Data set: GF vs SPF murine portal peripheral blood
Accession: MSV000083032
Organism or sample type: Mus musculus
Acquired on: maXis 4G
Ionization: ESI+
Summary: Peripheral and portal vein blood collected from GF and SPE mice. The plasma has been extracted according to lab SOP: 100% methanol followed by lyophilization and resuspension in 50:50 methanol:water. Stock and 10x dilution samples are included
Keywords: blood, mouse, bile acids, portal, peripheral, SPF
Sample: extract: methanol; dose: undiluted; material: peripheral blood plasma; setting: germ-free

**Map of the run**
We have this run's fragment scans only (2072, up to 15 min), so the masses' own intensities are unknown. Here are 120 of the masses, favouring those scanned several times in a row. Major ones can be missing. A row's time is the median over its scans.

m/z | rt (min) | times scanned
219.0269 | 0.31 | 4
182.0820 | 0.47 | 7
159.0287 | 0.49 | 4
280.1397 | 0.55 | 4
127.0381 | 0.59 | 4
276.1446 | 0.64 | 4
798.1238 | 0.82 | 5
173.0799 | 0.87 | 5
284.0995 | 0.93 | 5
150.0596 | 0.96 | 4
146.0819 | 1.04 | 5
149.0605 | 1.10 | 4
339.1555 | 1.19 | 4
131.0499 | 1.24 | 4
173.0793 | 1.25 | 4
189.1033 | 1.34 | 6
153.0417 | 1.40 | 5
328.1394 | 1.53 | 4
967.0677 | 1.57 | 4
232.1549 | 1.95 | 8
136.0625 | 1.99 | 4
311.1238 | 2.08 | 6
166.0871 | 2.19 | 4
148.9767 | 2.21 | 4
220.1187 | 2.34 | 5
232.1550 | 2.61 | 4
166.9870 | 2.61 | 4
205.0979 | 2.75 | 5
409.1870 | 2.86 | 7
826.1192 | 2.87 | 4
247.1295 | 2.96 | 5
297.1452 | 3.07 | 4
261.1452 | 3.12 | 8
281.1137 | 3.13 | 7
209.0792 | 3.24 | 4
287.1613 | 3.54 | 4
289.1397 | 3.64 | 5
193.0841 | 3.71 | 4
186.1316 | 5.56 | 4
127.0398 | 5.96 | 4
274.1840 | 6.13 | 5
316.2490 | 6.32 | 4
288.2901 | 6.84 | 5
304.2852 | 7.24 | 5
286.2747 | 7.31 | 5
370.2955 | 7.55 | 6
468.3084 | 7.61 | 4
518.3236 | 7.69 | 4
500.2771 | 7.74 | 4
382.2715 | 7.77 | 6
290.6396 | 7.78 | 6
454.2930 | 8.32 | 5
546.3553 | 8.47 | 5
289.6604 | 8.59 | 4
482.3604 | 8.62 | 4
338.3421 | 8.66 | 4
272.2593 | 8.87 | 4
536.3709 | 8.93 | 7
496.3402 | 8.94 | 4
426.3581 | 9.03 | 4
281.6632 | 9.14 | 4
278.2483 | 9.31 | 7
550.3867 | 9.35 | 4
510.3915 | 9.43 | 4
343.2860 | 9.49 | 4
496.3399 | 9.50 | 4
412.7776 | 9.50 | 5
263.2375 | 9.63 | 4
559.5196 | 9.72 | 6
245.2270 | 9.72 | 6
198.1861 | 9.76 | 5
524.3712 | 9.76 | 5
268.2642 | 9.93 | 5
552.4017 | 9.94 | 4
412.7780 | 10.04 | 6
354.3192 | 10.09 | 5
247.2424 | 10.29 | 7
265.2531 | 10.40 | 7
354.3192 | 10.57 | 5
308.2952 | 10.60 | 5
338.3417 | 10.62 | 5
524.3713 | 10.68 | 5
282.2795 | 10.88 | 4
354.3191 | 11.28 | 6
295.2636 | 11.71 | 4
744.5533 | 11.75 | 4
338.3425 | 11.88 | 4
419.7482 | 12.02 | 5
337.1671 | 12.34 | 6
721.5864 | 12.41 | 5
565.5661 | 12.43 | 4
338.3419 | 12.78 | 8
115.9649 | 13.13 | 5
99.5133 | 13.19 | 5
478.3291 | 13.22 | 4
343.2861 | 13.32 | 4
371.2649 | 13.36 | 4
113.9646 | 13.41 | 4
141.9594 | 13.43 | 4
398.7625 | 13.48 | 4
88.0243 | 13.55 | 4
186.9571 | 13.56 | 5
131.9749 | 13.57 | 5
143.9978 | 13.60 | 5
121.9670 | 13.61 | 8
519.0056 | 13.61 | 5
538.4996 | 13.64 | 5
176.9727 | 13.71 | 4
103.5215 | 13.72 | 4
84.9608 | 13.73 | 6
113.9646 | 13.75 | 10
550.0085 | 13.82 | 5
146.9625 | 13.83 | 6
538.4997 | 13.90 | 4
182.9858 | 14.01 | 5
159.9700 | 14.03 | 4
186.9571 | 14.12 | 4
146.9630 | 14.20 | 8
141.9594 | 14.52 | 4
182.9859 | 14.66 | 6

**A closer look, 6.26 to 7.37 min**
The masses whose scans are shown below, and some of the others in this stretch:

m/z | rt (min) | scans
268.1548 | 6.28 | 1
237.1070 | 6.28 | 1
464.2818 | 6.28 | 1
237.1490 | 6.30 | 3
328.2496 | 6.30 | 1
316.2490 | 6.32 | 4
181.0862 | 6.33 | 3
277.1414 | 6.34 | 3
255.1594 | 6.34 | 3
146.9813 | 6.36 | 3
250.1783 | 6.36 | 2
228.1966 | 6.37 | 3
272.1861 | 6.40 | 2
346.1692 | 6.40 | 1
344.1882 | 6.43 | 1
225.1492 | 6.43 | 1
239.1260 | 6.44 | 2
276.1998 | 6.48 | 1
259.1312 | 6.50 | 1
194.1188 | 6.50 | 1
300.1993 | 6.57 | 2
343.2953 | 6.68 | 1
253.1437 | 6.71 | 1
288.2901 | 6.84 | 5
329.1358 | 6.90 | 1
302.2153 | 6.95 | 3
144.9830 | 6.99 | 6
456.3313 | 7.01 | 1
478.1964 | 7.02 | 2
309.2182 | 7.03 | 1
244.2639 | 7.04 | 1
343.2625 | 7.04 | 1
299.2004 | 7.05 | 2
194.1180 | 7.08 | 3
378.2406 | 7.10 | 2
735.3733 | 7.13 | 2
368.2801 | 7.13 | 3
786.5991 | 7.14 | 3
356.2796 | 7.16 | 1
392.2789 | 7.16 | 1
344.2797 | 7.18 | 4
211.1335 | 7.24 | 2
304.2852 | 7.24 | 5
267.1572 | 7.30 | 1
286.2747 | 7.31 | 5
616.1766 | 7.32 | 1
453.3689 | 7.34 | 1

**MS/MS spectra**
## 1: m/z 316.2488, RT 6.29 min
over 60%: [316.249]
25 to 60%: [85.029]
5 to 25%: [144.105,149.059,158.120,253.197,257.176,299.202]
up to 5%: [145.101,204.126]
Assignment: Best ion formula, uncertain: C17H34NO4+.

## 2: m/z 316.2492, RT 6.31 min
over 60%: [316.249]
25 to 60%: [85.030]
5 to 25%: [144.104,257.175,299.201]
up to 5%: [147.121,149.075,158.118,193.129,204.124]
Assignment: [M+H]+ of CAR 10:0, C17H33NO4 (rule-based lipid annotation). Branching and the place of the chain on the backbone are not determined.
Peaks: 316.249 precursor; 257.175 C14H25O4+; 204.124 C9H18NO4+; 158.118 C8H16NO2+; 144.104 C7H14NO2+; 85.030 C4H5O2+

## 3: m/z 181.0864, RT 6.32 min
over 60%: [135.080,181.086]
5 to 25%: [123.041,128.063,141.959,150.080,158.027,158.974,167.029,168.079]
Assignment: Ion C10H13O3+, likely [M+H]+ of C10H12O3; structure open.
Peaks: 181.086 precursor; 135.080 C9H11O+

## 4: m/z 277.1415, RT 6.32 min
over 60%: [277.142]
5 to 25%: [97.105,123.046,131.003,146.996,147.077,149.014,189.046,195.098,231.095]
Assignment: Ion formula C14H22NaO4+; adduct and structure open. Another ion of the same compound would help confirm this.

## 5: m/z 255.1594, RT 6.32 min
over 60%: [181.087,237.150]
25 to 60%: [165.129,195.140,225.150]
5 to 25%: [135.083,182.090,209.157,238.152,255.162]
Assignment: Ion C14H23O4+, likely [M+H]+ of C14H22O4; structure open.
Peaks: 255.162 precursor; 237.150 C14H21O3+; 225.150 C13H21O3+; 181.087 C10H13O3+; 165.129 C11H17O+
Candidates for C14H22O4 [M+H]+, with the chance of each: Spiciferone D, CCC(C)(C(=O)CCO)C1=CC(=O)C(C)C(C)O1: 0.30; Violapyrone G, COc1cc(CCCCC(C)(C)O)oc(=O)c1C: 0.04; CCc1c(CCC(C)(C)O)oc(OC)c(C)c1=O (in silico): 0.03; other: 0.63

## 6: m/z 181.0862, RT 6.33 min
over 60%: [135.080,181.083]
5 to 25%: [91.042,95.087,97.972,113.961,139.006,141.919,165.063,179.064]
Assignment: Neutral losses: CH2O2 to 135.080, C3H2O3 to 95.087.

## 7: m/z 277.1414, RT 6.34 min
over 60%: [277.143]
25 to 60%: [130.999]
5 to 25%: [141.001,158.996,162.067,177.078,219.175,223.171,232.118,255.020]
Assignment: Elutes with scan 5, and together they fit one molecule, C14H22O4, as [M+H]+ there and [M+Na]+ here. That would make the ion C14H22NaO4+.

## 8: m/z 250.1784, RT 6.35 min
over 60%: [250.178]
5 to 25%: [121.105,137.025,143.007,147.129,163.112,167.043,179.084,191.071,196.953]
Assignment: Best ion formula, uncertain: C13H25NNaO2+. Another ion of the same compound would help confirm this. Some main peaks are unassigned, so the spectrum may be mixed.

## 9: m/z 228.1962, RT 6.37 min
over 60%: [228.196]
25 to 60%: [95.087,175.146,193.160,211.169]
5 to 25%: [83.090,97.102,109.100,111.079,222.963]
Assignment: Ion formula C13H26NO2+; adduct and structure open.

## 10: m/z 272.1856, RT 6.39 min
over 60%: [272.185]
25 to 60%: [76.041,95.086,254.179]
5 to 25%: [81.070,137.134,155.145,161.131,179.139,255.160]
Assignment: Elutes with scan 5, and together they fit one molecule, C14H22O4, as [M+H]+ there and [M+NH4]+ here. Going by this scan only: Neutral losses: NH3 to 255.160. By mass alone: 137.134 C10H17+, 95.086 C7H11+, 81.070 C6H9+.

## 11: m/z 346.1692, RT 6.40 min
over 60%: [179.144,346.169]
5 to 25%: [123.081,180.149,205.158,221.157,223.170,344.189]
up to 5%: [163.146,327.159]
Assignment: Best ion formula, uncertain: C16H28NO5S+. This scan alone may not settle the call.
Peaks: 346.169 precursor; 223.170 C14H23O2+; 179.144 C12H19O+; 123.081 C8H11O+

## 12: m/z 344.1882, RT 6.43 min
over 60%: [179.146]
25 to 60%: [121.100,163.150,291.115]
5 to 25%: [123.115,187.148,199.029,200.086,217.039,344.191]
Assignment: Best ion formula, uncertain: C17H30NO4S+. This scan alone may not settle the call. Some main peaks are unassigned, so the spectrum may be mixed.

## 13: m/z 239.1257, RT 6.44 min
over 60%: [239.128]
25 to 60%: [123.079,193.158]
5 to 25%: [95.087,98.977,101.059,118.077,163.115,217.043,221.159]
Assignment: Best ion formula, uncertain: C11H20NaO4+. Another ion of the same compound would help confirm this.

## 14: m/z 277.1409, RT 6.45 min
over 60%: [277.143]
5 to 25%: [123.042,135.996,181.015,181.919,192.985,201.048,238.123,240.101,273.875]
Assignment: Appears at about the same time as scan 5, and together they fit one molecule, C14H22O4, as [M+H]+ there and [M+Na]+ here. That would make the ion C14H22NaO4+.

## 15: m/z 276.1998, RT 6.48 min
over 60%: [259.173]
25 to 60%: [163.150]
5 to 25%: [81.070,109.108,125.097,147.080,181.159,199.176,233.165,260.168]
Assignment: Unassigned.

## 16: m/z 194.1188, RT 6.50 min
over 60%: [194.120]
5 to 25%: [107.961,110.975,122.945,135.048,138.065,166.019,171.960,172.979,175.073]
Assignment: Likely inorganic or metal-containing ion. This scan alone may not settle the call.

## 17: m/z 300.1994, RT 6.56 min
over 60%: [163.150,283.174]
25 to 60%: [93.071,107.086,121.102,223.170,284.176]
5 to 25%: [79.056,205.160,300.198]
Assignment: Best ion formula, uncertain: C16H30NO2S+.
Peaks: 300.198 precursor; 283.174 C16H27O2S+; 223.170 C14H23O2+; 205.160 C14H21O+; 163.150 C12H19+; 121.102 C9H13+; 107.086 C8H11+

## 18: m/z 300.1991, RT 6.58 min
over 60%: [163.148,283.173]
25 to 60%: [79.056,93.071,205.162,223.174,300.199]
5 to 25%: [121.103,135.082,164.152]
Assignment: Ion formula C16H30NO2S+; adduct and structure open. This scan alone may not settle the call.

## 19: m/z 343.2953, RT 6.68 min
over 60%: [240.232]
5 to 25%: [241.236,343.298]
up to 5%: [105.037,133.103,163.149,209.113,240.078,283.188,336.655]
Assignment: Ion formula C19H39N2O3+; adduct and structure open. This scan alone may not settle the call.
Peaks: 343.298 precursor; 240.232 C15H30NO+

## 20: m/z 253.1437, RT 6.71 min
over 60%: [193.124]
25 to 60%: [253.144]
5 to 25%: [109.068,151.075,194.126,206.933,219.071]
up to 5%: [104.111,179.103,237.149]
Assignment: Ranked ion formulas (unconfirmed): C14H21O4+ 0.32. Neutral losses: C2H4O2 to 193.124.

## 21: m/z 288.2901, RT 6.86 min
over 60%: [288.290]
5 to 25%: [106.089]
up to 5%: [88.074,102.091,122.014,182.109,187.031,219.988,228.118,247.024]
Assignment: Best ion formula, uncertain: C17H38NO2+.

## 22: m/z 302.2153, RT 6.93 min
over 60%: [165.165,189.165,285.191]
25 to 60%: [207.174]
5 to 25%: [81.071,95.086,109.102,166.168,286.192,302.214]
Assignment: Ion formula C16H32NO2S+; adduct and structure open.
Peaks: 302.214 precursor; 285.191 C16H29O2S+; 189.165 C14H21+; 165.165 C12H21+; 109.102 C8H13+; 95.086 C7H11+; 81.071 C6H9+

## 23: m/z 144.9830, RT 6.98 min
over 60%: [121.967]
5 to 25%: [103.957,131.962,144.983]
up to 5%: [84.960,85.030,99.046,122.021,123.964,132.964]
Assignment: Likely chromium adduct ion: CrC2H7NO3+.

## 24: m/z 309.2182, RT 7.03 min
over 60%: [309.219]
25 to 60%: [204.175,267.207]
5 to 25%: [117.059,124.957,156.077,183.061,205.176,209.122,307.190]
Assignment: No annotation.

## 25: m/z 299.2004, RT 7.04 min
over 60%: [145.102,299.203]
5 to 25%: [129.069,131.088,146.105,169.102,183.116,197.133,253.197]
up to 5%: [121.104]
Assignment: Ion formula C20H27O2+; adduct and structure open. This scan alone may not settle the call.
Peaks: 299.203 precursor; 253.197 C19H25+; 197.133 C15H17+; 169.102 C13H13+; 145.102 C11H13+
Candidates, with the chance of each: CC(C)(O)c1ccc2c(c1)CCC1C(C)(C(=O)O)CCCC21C as [M+H-H2O]+: 0.24; C=C(C)c1ccc2c(c1)CCC1C(C)(C(=O)O)CCCC21C as [M+H]+: 0.06; CC(=O)OC1CCC2C3CCC4=CCCCC4=C3C=CC12C as [M+H]+: 0.04; other: 0.66

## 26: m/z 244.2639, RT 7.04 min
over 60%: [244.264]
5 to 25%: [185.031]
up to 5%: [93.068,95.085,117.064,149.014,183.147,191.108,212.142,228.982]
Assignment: Best ion formula, uncertain: C15H34NO+. This scan alone may not settle the call.

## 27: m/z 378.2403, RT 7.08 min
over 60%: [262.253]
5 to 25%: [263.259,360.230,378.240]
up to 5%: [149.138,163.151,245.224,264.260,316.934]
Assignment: Ion formula C18H37NO5P+; adduct and structure open. This scan alone may not settle the call. Some main peaks are unassigned, so the spectrum may be mixed.

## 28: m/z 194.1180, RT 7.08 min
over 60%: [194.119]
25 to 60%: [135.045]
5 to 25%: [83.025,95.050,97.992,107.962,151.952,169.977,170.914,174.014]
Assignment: Best ion formula, uncertain: C11H16NO2+.

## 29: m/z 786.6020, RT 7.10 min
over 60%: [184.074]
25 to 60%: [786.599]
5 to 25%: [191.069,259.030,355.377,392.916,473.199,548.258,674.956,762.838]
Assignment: PC 36:2, C44H84NO8P, [M+H]+; phosphatidylcholine by its class-specific fragments.
Peaks: 786.599 precursor; 184.074 C5H15NO4P+

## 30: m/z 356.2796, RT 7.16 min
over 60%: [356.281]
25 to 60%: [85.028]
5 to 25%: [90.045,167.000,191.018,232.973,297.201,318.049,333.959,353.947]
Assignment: Best ion formula, uncertain: C20H38NO4+.

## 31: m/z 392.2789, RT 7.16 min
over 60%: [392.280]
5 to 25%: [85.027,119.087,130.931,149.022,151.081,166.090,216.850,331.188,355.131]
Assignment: Best ion formula, uncertain: C23H38NO4+.

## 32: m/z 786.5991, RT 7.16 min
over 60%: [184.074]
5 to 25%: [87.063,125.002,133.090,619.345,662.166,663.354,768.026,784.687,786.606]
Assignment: Fragments are those of a phosphatidylcholine. Mass fits PC 36:2, C44H84NO8P, as [M+H]+.
Peaks: 786.606 precursor; 184.074 C5H15NO4P+

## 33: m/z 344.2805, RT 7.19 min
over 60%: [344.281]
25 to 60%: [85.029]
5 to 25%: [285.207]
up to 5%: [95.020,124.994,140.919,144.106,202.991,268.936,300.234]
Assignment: Ion formula C19H38NO4+; adduct and structure open.
Peaks: 344.281 precursor; 285.207 C16H29O4+; 85.029 C4H5O2+

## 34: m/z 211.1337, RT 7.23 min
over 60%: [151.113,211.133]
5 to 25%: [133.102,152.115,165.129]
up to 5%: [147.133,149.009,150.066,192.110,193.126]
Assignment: Ion C12H19O3+, likely [M+H]+ of C12H18O3; structure open. This scan alone may not settle the call.
Peaks: 211.133 precursor; 165.129 C11H17O+; 151.113 C10H15O+; 133.102 C10H13+
Candidates for C12H18O3 [M+H]+, with the chance of each: Jasmonic acid, CCC=CCC1C(=O)CCC1CC(=O)O: 0.06; CC(=O)OC1OC=C(C)C2CCC(C)C12: 0.04; other: 0.90

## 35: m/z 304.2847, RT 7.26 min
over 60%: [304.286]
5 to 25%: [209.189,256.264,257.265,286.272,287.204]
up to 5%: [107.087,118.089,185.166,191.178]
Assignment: Best ion formula, uncertain: C17H38NO3+.

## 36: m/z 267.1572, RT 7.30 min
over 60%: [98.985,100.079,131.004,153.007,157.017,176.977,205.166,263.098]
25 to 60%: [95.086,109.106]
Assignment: By mass alone: 95.086 C7H11+.

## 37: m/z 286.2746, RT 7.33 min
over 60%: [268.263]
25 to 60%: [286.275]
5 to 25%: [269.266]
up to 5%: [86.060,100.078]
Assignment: Ion formula C17H36NO2+; adduct and structure open. This scan alone may not settle the call.

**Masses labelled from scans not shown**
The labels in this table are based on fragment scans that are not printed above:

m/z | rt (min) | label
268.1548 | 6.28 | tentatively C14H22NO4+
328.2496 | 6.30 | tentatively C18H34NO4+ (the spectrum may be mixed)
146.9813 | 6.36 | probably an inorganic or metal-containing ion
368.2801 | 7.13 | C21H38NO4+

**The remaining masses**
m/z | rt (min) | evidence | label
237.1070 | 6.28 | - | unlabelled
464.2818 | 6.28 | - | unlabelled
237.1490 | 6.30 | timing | probably [M+H-H2O]+ of the molecule that gives 255.1594 (C14H22O4)
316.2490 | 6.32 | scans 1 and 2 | CAR 10:0, C17H33NO4 [M+H]+
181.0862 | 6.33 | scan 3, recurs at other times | probably C10H12O3 [M+H]+ (perhaps background, or a peak's tail)
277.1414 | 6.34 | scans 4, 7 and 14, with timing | probably [M+Na]+ of the molecule that gives 255.1594 (C14H22O4)
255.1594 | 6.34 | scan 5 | probably C14H22O4 [M+H]+
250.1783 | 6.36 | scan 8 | tentatively C13H25NNaO2+ (the spectrum may be mixed)
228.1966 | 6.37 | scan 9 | probably C13H26NO2+
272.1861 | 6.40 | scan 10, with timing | probably [M+NH4]+ of the molecule that gives 255.1594 (C14H22O4)
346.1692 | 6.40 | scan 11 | tentatively C16H28NO5S+
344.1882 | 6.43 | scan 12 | tentatively C17H30NO4S+ (the spectrum may be mixed)
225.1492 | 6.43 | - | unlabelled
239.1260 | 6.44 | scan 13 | tentatively C11H20NaO4+
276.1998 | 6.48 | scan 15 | unlabelled
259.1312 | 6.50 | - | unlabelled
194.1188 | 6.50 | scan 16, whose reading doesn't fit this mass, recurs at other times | unlabelled (perhaps background, or a peak's tail)
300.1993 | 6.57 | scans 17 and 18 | tentatively C16H30NO2S+
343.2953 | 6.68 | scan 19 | probably C19H39N2O3+
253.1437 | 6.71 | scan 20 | unlabelled
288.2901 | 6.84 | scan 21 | tentatively C17H38NO2+
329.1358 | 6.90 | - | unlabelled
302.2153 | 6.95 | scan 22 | C16H32NO2S+
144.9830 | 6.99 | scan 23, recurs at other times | probably a chromium adduct ion (perhaps background, or a peak's tail)
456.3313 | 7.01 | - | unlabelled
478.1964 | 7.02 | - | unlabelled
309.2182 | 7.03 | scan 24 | unlabelled
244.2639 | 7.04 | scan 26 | tentatively C15H34NO+
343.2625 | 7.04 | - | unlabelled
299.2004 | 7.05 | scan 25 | probably C20H27O2+
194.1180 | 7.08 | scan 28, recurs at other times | tentatively C11H16NO2+ (perhaps background, or a peak's tail)
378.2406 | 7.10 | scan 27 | probably C18H37NO5P+ (the spectrum may be mixed)
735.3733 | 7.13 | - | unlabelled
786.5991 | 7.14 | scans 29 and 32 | PC 36:2, C44H84NO8P [M+H]+
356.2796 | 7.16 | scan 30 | tentatively C20H38NO4+
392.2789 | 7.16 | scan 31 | tentatively C23H38NO4+
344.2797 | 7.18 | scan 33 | C19H38NO4+
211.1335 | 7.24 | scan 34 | probably C12H18O3 [M+H]+
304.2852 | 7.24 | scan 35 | tentatively C17H38NO3+
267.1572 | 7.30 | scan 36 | unlabelled
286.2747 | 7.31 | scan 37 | probably C17H36NO2+
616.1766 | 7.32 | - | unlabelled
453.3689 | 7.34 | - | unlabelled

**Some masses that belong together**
- At 6.34 min, 4 masses probably come from one molecule, C14H22O4: 255.1594 [M+H]+, 277.1414 [M+Na]+, 272.1861 [M+NH4]+ and 237.1490 [M+H-H2O]+.